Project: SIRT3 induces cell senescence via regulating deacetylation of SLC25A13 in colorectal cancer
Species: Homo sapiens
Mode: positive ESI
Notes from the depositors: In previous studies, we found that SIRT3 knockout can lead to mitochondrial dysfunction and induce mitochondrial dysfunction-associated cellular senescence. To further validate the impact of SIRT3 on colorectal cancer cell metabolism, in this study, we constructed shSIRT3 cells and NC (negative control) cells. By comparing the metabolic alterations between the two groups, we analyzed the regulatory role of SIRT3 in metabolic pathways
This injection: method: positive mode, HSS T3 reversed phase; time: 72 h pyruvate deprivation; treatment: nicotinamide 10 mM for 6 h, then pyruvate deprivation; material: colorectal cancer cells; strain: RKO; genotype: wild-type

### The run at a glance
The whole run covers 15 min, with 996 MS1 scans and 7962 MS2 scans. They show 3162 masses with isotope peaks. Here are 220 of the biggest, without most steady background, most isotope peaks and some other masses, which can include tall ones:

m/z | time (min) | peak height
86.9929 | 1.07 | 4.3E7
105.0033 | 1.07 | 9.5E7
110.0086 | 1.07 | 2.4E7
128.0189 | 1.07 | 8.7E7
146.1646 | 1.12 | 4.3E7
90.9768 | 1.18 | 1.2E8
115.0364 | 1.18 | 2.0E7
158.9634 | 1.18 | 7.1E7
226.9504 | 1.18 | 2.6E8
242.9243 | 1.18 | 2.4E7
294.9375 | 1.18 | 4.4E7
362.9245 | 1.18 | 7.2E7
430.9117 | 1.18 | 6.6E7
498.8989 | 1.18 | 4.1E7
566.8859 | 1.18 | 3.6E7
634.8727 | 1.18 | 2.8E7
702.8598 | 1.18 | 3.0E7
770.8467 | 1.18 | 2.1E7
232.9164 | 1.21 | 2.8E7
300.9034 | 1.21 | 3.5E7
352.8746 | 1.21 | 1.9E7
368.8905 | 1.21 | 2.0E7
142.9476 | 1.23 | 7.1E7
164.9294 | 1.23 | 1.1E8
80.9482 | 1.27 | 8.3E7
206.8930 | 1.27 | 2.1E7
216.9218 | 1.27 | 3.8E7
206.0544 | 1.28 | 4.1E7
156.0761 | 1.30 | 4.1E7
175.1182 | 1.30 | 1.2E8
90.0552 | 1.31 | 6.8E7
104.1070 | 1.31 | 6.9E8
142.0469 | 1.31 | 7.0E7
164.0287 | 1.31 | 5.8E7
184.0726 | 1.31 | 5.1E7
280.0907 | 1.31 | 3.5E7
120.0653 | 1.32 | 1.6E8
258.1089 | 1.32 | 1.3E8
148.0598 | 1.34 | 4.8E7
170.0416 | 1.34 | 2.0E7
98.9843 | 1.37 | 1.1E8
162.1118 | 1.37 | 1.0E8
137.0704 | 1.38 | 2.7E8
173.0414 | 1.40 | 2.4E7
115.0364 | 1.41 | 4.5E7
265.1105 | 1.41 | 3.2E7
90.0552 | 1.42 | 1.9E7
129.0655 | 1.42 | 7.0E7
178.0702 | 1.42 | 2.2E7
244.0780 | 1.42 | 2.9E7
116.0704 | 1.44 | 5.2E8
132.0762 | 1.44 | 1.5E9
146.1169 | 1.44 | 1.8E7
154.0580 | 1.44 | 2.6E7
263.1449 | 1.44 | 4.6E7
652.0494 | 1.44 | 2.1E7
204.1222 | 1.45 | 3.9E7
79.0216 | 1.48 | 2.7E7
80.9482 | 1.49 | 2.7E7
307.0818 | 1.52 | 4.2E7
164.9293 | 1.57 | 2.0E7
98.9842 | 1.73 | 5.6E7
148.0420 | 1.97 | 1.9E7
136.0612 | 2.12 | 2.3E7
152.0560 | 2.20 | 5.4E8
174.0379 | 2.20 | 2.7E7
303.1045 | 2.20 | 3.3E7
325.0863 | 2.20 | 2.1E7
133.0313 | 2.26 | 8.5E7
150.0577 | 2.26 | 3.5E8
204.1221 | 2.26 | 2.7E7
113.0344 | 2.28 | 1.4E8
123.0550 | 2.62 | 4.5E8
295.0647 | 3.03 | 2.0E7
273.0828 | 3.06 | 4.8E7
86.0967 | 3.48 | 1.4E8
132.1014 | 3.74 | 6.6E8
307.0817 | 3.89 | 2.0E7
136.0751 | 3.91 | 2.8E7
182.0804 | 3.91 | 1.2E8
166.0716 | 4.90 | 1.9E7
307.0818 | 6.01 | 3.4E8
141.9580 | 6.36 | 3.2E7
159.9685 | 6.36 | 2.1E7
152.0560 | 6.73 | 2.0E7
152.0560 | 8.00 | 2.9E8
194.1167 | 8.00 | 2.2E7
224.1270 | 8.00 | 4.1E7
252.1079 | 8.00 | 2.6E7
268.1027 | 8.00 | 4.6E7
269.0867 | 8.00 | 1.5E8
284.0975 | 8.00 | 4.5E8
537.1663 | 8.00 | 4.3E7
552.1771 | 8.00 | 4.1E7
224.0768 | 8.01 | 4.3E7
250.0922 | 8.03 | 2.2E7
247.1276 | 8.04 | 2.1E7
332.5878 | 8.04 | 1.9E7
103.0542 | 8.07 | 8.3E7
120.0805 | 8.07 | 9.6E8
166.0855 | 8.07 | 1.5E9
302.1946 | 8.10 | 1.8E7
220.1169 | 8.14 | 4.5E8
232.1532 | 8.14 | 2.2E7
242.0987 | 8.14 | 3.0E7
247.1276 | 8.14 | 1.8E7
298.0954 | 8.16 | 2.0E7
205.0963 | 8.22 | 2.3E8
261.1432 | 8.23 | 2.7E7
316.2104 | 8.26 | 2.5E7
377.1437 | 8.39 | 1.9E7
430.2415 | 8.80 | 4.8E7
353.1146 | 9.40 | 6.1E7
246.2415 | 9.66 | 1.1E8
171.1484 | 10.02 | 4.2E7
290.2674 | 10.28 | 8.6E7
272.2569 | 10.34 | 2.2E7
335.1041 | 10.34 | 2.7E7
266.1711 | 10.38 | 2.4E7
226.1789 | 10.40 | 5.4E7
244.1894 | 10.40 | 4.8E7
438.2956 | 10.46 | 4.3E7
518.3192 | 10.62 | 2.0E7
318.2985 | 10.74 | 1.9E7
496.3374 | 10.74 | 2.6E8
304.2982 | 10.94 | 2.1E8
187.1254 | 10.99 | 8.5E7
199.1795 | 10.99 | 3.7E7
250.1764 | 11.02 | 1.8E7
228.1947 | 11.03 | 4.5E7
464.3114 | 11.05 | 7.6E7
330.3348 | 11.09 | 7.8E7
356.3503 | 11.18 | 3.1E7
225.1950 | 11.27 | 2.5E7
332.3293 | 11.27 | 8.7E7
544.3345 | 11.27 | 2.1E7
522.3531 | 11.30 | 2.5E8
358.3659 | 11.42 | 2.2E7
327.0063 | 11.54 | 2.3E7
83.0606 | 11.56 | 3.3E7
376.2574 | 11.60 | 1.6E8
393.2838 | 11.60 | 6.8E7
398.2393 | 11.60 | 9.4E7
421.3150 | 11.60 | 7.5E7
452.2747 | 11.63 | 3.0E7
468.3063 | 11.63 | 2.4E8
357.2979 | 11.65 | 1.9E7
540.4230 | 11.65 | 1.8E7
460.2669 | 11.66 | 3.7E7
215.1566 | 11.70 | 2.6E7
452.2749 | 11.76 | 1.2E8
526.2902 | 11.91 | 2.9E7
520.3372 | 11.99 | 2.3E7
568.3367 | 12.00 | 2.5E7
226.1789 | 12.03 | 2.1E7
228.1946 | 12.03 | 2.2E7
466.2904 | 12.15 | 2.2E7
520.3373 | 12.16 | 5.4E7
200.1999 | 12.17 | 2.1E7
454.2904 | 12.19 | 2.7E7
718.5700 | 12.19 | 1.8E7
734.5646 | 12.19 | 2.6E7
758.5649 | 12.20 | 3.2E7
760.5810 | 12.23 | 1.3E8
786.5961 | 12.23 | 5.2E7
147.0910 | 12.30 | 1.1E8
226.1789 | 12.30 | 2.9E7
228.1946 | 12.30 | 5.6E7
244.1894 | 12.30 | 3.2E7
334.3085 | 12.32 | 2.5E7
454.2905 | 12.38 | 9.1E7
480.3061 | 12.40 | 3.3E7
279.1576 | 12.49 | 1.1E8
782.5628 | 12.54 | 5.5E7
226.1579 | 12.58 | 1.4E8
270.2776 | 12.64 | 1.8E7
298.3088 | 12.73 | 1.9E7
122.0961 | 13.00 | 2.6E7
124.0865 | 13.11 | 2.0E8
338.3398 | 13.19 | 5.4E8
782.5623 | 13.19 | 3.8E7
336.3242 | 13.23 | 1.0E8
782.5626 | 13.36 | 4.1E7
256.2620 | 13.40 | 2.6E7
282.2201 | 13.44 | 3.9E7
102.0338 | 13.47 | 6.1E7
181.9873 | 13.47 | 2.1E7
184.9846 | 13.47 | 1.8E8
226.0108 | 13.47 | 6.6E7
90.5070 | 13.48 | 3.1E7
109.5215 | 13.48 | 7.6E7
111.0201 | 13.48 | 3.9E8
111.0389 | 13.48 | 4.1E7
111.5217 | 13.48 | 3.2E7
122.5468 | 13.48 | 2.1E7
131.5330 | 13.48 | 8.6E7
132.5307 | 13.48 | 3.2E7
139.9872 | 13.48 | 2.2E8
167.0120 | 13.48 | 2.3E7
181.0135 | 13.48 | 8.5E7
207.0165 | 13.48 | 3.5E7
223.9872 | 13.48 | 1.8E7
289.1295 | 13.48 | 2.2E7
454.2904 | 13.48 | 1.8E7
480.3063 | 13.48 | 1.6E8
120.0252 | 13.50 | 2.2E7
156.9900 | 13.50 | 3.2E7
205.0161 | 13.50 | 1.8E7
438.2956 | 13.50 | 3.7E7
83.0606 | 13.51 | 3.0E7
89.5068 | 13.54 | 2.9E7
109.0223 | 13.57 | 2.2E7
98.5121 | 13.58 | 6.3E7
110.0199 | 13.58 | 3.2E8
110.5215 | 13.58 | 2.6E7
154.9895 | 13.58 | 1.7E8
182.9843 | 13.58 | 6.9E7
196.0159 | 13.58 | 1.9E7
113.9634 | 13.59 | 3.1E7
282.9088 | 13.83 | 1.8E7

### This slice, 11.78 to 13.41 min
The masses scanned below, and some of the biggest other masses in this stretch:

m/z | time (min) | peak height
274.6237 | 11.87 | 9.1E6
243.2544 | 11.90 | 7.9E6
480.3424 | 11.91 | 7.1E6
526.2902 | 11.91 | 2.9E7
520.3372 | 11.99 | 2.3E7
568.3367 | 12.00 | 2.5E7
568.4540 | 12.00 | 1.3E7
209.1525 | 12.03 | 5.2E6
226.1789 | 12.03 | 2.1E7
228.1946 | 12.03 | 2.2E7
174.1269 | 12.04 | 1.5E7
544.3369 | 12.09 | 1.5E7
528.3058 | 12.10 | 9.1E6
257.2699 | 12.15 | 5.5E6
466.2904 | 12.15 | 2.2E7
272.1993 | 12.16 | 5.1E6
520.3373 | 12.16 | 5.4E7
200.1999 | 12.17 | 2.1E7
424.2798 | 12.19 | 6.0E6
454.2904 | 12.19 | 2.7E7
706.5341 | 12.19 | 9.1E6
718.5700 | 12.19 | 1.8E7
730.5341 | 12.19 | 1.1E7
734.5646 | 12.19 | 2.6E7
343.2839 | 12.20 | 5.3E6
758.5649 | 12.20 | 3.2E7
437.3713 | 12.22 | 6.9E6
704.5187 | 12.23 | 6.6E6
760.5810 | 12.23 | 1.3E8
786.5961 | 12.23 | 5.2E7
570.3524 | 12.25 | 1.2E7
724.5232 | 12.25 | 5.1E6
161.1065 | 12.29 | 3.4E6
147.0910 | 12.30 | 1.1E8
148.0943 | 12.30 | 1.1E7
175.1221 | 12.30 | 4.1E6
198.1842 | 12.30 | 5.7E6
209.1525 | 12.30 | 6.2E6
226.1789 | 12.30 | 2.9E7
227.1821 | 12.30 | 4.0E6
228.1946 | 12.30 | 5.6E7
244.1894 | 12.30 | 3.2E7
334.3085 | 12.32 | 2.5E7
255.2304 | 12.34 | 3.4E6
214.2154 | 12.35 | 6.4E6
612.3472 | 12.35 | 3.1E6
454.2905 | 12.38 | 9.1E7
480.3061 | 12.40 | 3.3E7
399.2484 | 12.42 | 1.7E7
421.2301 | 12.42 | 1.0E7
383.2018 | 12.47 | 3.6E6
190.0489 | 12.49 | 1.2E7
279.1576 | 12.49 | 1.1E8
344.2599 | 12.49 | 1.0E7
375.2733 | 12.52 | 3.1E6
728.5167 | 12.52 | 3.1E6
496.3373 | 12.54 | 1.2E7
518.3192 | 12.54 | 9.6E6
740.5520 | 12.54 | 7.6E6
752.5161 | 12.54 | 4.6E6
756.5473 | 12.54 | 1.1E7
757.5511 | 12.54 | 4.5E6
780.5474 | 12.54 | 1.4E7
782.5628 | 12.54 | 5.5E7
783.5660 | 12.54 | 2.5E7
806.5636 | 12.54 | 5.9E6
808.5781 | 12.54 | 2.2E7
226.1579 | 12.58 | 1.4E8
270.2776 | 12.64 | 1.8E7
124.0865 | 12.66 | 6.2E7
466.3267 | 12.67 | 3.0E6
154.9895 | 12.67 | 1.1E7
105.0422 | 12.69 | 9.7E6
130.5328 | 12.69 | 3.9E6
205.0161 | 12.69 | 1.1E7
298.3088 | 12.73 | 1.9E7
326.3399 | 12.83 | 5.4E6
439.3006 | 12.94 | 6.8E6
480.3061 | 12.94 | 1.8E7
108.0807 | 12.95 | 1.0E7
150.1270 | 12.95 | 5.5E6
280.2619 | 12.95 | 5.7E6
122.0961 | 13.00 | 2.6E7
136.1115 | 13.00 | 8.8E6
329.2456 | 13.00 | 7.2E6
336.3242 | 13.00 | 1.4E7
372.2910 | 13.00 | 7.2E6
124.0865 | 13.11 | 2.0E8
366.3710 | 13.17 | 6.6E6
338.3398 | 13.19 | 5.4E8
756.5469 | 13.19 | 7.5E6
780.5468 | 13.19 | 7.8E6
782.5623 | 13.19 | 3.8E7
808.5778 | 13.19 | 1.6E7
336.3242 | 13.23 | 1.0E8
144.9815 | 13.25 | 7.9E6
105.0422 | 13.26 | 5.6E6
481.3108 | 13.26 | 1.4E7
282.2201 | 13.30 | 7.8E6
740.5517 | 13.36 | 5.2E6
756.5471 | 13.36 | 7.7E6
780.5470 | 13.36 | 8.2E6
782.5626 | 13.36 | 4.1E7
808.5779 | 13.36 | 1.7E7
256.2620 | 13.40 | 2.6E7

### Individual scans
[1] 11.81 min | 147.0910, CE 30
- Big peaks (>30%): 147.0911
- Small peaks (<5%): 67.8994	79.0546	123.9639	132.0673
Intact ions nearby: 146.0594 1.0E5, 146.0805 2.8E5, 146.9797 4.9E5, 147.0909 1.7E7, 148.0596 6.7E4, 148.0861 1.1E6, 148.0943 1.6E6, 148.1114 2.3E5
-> Likely formula C9H10N2 ([M+H]+, ion C9H11N2+). Estimated probability 0.77.
Possible structures for C9H10N2 [M+H]+ (probability):
  0.44 Dimethylbenzimidazole, Cc1cc2nc[nH]c2cc1C
  0.05 6-methyl-1,2-dihydroquinoxaline, Cc1ccc2c(c1)N=CCN2
  0.04 6-methyl-1,4-dihydroquinoxaline, Cc1ccc2c(c1)NC=CN2
  0.47 something else

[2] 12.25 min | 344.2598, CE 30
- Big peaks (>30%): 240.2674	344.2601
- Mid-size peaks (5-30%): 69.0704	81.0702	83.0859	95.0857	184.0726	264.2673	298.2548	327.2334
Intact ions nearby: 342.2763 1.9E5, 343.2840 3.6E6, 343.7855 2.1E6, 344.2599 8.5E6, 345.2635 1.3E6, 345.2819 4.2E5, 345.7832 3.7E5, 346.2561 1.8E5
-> Neutral losses: NH3 to 327.2334, CH2O2 to 298.2548. By mass alone: 95.0857 C7H11+, 83.0859 C6H11+, 81.0702 C6H9+, 69.0704 C5H9+.

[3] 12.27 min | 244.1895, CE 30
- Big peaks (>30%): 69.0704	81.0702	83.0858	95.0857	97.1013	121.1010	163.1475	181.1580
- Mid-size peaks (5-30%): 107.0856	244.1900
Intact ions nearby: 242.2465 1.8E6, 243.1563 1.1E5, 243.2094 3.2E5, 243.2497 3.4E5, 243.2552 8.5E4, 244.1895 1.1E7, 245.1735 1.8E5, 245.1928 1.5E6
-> Likely formula C13H25NO3 ([M+H]+, ion C13H26NO3+). Estimated probability 0.92. Class: Fatty Acyls.
Possible structures for C13H25NO3 [M+H]+ (probability):
  0.13 13-amino-13-oxotridecanoic acid, NC(=O)CCCCCCCCCCCC(=O)O (in silico)
  0.87 something else

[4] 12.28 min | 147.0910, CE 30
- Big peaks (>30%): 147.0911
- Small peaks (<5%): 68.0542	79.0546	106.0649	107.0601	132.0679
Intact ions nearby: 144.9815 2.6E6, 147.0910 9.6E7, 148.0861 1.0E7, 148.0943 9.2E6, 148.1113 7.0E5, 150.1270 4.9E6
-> Composition C9H11N2+; not identified further. Estimated probability 0.99.

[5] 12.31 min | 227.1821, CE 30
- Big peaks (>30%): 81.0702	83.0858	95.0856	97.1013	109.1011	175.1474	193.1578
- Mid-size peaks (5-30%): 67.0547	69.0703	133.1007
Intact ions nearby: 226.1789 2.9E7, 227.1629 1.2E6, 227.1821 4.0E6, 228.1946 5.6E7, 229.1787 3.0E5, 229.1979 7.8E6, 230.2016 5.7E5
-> Composition C13H24NO2+; not identified further. What was isolated is the M+1 isotope of that ion. Estimated probability 0.98.

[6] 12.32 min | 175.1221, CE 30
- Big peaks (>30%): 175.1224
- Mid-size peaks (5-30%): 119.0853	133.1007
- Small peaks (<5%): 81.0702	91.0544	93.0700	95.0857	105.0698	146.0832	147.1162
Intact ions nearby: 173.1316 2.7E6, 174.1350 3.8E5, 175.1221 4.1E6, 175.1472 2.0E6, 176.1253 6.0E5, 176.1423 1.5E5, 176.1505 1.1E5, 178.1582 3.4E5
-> Composition C11H15N2+; not identified further. Estimated probability 0.99.

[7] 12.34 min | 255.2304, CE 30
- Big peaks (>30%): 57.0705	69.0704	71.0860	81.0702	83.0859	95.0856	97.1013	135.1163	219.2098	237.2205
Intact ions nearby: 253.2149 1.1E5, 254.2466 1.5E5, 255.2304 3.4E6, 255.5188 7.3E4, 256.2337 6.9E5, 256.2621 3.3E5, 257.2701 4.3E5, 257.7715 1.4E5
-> Composition C16H31O2+; not identified further. Estimated probability 1.00. Class: Fatty Acyls.

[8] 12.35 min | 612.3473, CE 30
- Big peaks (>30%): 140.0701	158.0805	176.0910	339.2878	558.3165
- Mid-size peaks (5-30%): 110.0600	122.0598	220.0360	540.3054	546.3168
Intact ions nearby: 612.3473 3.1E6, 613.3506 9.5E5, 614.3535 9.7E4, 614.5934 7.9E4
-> Neutral losses: 3 H2O to 558.3165. By mass alone: 140.0701 C7H10NO2+, 122.0598 C7H8NO+, 110.0600 C6H8NO+. Ranked ion formulas (unconfirmed): C28H55NO11P+ 0.65; C33H51NNaO8+ 0.28. The first would be C28H54NO11P as [M+H]+.

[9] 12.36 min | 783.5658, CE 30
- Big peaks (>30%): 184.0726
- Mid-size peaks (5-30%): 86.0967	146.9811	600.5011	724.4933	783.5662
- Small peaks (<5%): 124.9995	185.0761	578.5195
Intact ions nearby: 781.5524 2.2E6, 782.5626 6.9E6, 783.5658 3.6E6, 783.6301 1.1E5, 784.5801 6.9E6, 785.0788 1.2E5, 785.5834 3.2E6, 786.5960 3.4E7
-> Composition C42H82NNaO8P+; not identified further. Estimated probability 0.90. Class: Glycerophospholipids. What was isolated is the M+1 isotope of that ion.

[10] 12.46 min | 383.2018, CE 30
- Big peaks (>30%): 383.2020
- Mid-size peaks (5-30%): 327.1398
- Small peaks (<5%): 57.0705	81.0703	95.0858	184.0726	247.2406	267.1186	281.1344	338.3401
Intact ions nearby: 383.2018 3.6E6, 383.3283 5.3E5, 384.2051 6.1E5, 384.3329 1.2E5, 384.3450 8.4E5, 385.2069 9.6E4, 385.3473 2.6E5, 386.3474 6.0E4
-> Neutral losses: C4H8 to 327.1398. Likely Tributyl citrate, CCCCOC(=O)CC(O)(CC(=O)OCCCC)C(=O)OCCCC (C18H32O7, [M+Na]+). Estimated probability 0.83. Class: Carboxylic acids and derivatives. A better scan would help confirm this.
Possible structures for C18H32O7 [M+Na]+ (probability):
  0.83 Tributyl citrate, CCCCOC(=O)CC(O)(CC(=O)OCCCC)C(=O)OCCCC
  0.06 tris(2-methylpropyl) 2-hydroxypropane-1,2,3-tricarboxylate, CC(C)COC(=O)CC(O)(CC(=O)OCC(C)C)C(=O)OCC(C)C
  0.11 something else

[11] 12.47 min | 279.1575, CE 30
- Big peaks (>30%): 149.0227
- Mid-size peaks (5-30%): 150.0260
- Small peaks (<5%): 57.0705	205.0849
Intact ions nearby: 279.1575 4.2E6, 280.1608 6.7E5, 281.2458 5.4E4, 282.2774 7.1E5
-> Tentatively Dibutyl phthalate, CCCCOC(=O)c1ccccc1C(=O)OCCCC or a related isomer (C16H22O4, [M+H]+). Estimated probability 0.55. Class: Benzene and substituted derivatives.

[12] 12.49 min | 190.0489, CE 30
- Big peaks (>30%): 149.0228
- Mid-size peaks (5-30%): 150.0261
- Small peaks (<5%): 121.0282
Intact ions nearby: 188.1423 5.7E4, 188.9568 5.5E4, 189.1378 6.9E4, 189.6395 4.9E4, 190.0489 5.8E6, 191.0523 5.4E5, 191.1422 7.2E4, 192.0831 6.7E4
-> Tentative composition C10H8NO3+. Estimated probability 0.57.

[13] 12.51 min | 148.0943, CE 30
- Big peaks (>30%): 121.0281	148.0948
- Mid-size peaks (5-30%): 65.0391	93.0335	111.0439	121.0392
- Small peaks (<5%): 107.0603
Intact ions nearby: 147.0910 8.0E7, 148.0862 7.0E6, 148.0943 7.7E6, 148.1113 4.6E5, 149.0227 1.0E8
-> Composition C9H11N2+; not identified further. What was isolated is the M+1 isotope of that ion.

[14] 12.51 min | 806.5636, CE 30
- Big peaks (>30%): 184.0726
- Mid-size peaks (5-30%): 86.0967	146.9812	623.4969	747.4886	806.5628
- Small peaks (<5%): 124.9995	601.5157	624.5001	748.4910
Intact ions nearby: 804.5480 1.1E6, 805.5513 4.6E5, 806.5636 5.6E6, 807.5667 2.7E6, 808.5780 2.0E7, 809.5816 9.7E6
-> Tentative composition C44H82NNaO8P+. Estimated probability 0.60. Class: Glycerophospholipids.

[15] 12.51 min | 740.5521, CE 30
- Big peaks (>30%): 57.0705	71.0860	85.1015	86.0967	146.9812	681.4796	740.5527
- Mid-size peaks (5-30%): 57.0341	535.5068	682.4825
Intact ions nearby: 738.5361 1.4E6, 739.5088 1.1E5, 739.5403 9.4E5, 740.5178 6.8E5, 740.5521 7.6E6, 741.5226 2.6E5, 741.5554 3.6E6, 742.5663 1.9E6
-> Neutral losses: C3H9N to 681.4796. Probably PC O-32:1, C40H80NO7P, as [M+Na]+. Estimated probability 0.90.

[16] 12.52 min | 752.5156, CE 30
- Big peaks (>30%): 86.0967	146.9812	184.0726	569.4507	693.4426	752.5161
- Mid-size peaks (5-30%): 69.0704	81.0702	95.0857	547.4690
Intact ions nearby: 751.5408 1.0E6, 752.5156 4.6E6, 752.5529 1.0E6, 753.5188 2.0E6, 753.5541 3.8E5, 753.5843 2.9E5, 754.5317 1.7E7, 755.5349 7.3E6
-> Likely formula C40H76NO8P ([M+Na]+, ion C40H76NNaO8P+). Estimated probability 0.82. Class: Glycerophospholipids.

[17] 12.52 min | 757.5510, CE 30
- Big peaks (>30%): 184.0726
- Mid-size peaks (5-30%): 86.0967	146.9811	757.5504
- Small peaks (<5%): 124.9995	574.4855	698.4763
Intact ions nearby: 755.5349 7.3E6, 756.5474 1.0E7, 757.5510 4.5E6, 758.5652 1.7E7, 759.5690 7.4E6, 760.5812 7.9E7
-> Probably PC 34:3, C42H78NO8P, as [M+H]+. What was isolated is the M+1 isotope of that ion. Estimated probability 0.75.

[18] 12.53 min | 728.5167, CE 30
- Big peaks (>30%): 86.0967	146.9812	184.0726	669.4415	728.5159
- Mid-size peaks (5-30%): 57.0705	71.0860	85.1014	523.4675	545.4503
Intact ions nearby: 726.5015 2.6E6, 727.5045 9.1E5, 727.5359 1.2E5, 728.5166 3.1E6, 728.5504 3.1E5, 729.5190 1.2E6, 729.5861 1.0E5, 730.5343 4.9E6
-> Likely formula C38H76NO8P ([M+Na]+, ion C38H76NNaO8P+). Estimated probability 0.72. Class: Glycerophospholipids.

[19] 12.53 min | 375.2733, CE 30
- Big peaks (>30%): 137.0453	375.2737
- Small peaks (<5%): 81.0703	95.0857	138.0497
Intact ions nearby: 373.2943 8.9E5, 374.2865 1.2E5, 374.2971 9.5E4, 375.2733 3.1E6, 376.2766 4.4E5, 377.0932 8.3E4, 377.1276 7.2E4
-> By mass alone: 137.0453 C5H5N4O+. Ranked ion formulas (unconfirmed): C21H35N4O2+ 0.66. The first would be C21H34N4O2 as [M+H]+.

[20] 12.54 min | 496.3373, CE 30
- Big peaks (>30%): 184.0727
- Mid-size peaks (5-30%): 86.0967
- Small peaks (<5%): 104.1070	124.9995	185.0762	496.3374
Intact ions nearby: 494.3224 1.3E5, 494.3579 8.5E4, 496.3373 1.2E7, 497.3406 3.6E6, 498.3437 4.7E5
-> Level 3: LPC 16:0 | C24H50NO7P | [M+H]+.

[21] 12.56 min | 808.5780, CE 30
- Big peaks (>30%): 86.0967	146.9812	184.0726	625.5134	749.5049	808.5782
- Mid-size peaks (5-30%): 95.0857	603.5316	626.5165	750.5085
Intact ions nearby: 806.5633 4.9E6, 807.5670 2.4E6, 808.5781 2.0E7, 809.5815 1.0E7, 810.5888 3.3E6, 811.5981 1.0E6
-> Likely formula C44H84NO8P ([M+Na]+, ion C44H84NNaO8P+). Estimated probability 0.70. Class: Glycerophospholipids.

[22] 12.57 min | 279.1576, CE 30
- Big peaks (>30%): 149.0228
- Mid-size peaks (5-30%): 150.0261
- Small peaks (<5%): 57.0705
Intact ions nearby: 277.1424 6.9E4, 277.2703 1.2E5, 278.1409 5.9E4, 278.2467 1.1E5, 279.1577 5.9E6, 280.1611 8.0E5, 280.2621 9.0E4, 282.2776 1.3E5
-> Tentatively Dibutyl phthalate, CCCCOC(=O)c1ccccc1C(=O)OCCCC or a related isomer (C16H22O4, [M+H]+). Estimated probability 0.55. Class: Benzene and substituted derivatives.

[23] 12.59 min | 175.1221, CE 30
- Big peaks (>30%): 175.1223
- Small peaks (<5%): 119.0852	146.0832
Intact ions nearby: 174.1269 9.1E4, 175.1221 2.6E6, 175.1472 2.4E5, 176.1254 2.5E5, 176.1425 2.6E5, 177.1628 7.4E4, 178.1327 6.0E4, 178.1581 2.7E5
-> Likely formula C11H14N2 ([M+H]+, ion C11H15N2+). Estimated probability 0.83.

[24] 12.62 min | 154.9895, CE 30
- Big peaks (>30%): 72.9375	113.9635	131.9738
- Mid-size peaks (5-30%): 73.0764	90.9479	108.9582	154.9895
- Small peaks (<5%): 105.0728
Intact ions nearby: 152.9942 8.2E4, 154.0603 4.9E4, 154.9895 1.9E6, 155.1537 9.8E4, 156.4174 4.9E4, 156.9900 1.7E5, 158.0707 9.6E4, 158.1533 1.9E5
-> Reads as inorganic or metal-containing ion. Estimated probability 0.80.

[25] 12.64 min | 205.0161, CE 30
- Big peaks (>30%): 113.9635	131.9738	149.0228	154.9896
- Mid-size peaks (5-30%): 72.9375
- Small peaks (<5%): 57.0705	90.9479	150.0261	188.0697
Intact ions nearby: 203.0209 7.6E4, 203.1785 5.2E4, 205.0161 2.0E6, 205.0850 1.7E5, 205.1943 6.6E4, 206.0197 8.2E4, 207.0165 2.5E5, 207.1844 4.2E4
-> Reads as inorganic or metal-containing ion. Estimated probability 0.80.

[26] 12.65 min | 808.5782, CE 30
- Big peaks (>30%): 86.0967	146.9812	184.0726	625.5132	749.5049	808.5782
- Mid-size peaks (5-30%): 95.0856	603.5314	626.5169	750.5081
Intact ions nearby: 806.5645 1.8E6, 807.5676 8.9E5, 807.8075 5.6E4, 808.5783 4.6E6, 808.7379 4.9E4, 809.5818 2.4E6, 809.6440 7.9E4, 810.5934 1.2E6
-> Tentative composition C44H84NNaO8P+. Estimated probability 0.77. Class: Glycerophospholipids.

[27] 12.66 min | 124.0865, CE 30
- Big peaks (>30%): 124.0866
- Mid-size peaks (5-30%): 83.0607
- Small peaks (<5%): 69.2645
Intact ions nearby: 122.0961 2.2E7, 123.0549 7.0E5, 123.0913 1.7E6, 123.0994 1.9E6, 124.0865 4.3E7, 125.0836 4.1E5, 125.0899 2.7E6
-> Composition C6H10N3+; not identified further. A better scan would help confirm this. Estimated probability 0.96.

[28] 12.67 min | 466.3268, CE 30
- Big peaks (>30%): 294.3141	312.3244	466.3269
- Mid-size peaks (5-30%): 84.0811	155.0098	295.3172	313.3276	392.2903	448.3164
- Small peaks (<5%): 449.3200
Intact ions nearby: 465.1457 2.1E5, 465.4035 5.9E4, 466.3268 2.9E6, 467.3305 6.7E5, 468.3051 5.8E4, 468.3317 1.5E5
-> Composition C23H49NO6P+; not identified further.

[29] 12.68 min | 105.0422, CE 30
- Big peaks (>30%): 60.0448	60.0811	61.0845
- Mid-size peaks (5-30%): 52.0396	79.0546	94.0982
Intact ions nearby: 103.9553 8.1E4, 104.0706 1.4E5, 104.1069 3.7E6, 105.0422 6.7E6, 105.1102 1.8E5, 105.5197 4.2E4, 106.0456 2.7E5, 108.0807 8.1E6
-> By mass alone: 60.0448 C2H6NO+.

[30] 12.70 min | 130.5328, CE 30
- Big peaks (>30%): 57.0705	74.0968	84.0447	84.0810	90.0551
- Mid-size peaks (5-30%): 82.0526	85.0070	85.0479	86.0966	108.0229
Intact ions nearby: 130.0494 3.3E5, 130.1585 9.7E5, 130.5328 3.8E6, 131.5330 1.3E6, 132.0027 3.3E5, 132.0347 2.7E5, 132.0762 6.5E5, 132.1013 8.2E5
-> Unknown.

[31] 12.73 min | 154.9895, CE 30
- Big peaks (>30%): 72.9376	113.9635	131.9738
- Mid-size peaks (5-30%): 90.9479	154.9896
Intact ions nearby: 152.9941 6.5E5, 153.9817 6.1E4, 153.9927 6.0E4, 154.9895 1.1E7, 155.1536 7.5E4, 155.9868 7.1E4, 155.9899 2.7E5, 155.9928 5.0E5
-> Reads as inorganic or metal-containing ion. Estimated probability 0.80.

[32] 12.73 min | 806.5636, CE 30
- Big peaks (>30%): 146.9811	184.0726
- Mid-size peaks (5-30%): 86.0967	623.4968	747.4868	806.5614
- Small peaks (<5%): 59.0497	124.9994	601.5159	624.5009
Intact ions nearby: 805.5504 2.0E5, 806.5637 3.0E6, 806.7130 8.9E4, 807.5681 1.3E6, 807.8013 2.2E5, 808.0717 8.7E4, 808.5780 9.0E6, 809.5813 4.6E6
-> Tentative composition C44H82NNaO8P+. Estimated probability 0.60. Class: Glycerophospholipids.

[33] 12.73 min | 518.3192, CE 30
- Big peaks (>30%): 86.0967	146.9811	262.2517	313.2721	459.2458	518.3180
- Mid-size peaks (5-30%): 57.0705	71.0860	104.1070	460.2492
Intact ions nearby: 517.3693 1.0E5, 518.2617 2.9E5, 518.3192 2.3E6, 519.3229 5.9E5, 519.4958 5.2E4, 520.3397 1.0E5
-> Comes out with scan 20, and together they fit one molecule, C24H50NO7P, as [M+H]+ there and [M+Na]+ here. Probably LPC 16:0, C24H50NO7P, as [M+Na]+. Estimated probability 0.89.

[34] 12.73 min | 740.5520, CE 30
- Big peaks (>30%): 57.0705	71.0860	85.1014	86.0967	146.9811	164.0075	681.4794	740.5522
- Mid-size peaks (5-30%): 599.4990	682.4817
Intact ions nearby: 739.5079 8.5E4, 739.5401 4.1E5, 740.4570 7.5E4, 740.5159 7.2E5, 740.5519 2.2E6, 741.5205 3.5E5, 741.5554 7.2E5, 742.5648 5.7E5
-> Composition C40H80NNaO7P+; not identified further. Estimated probability 0.91. Class: Glycerophospholipids.

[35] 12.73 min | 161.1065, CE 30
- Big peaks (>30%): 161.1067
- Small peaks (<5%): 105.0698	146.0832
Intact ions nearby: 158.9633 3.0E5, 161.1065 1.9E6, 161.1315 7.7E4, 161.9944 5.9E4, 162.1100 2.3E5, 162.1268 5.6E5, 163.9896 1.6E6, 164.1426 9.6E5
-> Composition C10H13N2+; not identified further. A better scan would help confirm this. Estimated probability 0.98.

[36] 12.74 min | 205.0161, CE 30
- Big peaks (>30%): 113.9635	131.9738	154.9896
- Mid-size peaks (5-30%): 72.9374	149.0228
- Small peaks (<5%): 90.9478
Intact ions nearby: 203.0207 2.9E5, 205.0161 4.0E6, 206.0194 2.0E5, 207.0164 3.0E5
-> Reads as inorganic or metal-containing ion. Estimated probability 0.80.

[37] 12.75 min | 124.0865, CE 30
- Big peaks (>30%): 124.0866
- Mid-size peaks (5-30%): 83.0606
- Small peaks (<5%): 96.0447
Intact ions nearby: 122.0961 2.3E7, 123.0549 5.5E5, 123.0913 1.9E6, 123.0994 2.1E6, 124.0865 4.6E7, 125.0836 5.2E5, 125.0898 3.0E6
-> Composition C6H10N3+; not identified further. A better scan would help confirm this. Estimated probability 0.96.

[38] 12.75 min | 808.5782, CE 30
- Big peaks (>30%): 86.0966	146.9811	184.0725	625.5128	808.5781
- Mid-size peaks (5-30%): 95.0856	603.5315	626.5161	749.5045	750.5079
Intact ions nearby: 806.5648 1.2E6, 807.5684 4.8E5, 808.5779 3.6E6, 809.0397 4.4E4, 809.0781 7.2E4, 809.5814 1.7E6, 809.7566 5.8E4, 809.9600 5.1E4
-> Tentative composition C44H84NNaO8P+. Estimated probability 0.77. Class: Glycerophospholipids.

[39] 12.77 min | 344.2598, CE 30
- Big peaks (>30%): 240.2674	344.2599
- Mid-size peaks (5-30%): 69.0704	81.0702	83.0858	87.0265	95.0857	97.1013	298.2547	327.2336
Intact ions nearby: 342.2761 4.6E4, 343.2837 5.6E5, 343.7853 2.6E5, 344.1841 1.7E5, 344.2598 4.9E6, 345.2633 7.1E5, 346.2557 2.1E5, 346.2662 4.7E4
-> Neutral losses: NH3 to 327.2336, CH2O2 to 298.2547. Likely formula C19H37NO2S ([M+H]+, ion C19H38NO2S+). Estimated probability 0.85. Class: Carboxylic acids and derivatives.
Possible structures for C19H37NO2S [M+H]+ (probability):
  0.22 CCCCCCCCCCCCCCCC1NC(C(=O)O)CS1 (in silico)
  0.78 something else

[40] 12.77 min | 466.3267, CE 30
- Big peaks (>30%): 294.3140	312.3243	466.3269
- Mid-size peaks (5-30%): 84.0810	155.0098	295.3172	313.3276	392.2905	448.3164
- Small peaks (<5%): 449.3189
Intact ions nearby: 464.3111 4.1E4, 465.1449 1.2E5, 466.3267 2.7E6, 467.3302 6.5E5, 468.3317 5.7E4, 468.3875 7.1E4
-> Composition C23H49NO6P+; not identified further.

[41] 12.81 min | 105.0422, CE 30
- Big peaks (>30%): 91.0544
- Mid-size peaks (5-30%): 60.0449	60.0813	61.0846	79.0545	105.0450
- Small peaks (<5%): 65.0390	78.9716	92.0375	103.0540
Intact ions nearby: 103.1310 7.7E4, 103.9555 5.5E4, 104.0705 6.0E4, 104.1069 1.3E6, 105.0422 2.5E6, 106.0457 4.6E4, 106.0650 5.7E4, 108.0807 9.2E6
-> No annotation.

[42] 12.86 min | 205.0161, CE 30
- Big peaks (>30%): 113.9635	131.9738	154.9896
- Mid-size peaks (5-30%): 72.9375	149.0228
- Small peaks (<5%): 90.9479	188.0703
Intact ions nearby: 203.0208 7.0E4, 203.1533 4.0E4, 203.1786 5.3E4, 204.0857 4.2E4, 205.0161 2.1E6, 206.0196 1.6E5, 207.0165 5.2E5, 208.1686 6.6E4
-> Reads as inorganic or metal-containing ion. Estimated probability 0.80.

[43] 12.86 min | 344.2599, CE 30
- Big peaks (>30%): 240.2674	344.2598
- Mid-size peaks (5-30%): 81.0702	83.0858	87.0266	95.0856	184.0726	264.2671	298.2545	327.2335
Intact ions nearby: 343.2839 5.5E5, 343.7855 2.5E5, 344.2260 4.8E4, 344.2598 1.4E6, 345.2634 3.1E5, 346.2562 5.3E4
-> Neutral losses: NH3 to 327.2335. By mass alone: 95.0856 C7H11+, 83.0858 C6H11+, 81.0702 C6H9+.

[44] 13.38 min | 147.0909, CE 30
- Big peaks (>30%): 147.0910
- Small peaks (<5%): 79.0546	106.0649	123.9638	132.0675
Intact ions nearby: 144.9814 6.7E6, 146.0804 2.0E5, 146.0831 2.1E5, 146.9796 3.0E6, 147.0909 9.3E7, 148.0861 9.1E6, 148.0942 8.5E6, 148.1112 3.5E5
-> Composition C9H11N2+; not identified further. Estimated probability 1.00.

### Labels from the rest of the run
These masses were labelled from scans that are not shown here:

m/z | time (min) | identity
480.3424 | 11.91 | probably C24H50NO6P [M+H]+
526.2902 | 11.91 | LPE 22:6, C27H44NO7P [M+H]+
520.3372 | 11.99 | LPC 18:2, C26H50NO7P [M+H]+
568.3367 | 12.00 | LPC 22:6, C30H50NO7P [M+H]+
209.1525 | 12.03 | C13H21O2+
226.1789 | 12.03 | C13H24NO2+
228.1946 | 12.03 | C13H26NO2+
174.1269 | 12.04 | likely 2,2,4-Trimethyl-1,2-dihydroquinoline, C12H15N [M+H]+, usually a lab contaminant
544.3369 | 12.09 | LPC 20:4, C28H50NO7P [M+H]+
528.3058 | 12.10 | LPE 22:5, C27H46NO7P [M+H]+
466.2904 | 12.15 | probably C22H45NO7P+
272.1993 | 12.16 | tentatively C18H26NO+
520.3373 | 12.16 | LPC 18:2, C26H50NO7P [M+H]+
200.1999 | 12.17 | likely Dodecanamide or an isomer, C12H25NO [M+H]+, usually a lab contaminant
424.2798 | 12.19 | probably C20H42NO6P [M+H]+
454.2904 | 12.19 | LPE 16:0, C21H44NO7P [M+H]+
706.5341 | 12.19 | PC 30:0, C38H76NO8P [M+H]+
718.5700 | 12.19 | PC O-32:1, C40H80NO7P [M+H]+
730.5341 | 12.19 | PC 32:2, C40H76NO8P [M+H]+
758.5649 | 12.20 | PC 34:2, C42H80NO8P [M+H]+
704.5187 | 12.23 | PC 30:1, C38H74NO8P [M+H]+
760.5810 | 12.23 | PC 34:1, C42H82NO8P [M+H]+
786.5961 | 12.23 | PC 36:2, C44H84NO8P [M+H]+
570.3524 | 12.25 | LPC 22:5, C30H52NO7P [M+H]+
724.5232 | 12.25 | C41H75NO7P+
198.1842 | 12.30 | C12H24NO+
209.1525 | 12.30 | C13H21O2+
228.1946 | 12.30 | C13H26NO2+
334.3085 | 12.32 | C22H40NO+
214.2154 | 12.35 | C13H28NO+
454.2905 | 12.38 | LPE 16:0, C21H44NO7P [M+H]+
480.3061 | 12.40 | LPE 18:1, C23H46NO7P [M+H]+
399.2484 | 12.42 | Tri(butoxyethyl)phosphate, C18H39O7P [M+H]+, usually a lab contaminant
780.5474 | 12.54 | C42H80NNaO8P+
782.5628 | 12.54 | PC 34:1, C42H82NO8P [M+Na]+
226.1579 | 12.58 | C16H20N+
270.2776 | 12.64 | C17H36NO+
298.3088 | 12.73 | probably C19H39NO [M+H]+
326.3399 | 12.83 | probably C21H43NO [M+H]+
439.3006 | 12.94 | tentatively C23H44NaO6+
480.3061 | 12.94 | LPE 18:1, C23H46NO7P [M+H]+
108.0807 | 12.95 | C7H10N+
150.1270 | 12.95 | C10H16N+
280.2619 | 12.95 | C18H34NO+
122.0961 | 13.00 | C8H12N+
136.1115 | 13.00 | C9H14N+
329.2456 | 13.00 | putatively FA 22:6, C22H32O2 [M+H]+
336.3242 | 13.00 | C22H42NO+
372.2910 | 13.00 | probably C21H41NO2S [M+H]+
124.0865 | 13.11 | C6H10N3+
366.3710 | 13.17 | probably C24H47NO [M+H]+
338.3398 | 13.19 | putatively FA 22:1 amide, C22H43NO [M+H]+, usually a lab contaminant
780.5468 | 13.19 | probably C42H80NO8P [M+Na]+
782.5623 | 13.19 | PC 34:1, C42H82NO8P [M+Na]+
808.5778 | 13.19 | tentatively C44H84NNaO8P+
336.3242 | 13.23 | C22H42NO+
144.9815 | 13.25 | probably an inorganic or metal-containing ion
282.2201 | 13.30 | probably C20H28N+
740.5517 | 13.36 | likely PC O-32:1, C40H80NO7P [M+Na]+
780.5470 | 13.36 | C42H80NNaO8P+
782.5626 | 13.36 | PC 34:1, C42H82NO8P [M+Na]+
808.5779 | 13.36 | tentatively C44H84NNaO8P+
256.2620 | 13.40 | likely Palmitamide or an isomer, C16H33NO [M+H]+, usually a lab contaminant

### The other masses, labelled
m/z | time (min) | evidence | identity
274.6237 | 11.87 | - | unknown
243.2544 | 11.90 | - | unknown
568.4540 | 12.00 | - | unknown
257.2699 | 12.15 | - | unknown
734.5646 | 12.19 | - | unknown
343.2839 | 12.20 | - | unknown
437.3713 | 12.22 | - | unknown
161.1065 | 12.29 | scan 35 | probably C10H13N2+
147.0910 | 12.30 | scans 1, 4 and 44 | probably C9H10N2 [M+H]+
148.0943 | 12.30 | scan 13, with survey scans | probably an isotope peak of 147.0910
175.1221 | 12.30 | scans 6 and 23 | probably C11H14N2 [M+H]+
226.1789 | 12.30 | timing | probably [M+H-H2O]+ of the molecule that gives 244.1894 (C13H25NO3)
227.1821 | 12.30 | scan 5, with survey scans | probably an isotope peak of 226.1789
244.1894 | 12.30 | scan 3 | probably C13H25NO3 [M+H]+
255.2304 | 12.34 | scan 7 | C16H31O2+
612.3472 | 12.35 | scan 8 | unknown
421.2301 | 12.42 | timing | probably [M+Na]+ of the molecule that gives 399.2484 (Tri(butoxyethyl)phosphate), usually a lab contaminant
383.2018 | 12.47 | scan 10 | likely Tributyl citrate, C18H32O7 [M+Na]+, usually a lab contaminant
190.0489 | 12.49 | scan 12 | tentatively C10H8NO3+
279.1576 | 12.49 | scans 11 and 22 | tentatively Dibutyl phthalate or an isomer, C16H22O4 [M+H]+, usually a lab contaminant
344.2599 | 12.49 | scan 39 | probably C19H37NO2S [M+H]+
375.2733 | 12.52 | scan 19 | unknown
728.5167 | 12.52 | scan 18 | probably C38H76NO8P [M+Na]+
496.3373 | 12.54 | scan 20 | LPC 16:0, C24H50NO7P [M+H]+
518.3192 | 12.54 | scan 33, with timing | probably [M+Na]+ of the molecule that gives 496.3373 (LPC 16:0)
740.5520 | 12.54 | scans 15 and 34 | likely PC O-32:1, C40H80NO7P [M+Na]+
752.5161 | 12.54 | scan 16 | probably C40H76NO8P [M+Na]+
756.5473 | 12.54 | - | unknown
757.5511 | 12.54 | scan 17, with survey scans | probably an isotope peak of 756.5473
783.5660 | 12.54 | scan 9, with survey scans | probably an isotope peak of 782.5628
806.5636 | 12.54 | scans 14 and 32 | tentatively C44H82NNaO8P+
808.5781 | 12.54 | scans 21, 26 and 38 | probably C44H84NO8P [M+Na]+
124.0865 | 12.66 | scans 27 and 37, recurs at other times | probably C6H10N3+ (perhaps background, or a peak's tail)
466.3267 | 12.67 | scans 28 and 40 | probably C23H49NO6P+
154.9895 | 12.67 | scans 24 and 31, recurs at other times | probably an inorganic or metal-containing ion (perhaps background, or a peak's tail)
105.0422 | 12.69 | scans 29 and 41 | unknown
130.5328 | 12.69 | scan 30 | unknown
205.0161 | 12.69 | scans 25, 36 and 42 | probably an inorganic or metal-containing ion
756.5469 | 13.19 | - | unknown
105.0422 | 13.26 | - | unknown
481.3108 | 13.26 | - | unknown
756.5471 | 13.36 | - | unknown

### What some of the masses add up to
- At 12.30 min, 2 masses probably come from one molecule, C13H25NO3: 244.1894 [M+H]+ and 226.1789 [M+H-H2O]+.
- At 12.42 min, 2 masses probably come from one molecule, Tri(butoxyethyl)phosphate (C18H39O7P), usually a lab contaminant: 399.2484 [M+H]+ and 421.2301 [M+Na]+.
- At 12.54 min, 2 masses probably come from one molecule, LPC 16:0 (C24H50NO7P): 496.3373 [M+H]+ and 518.3192 [M+Na]+.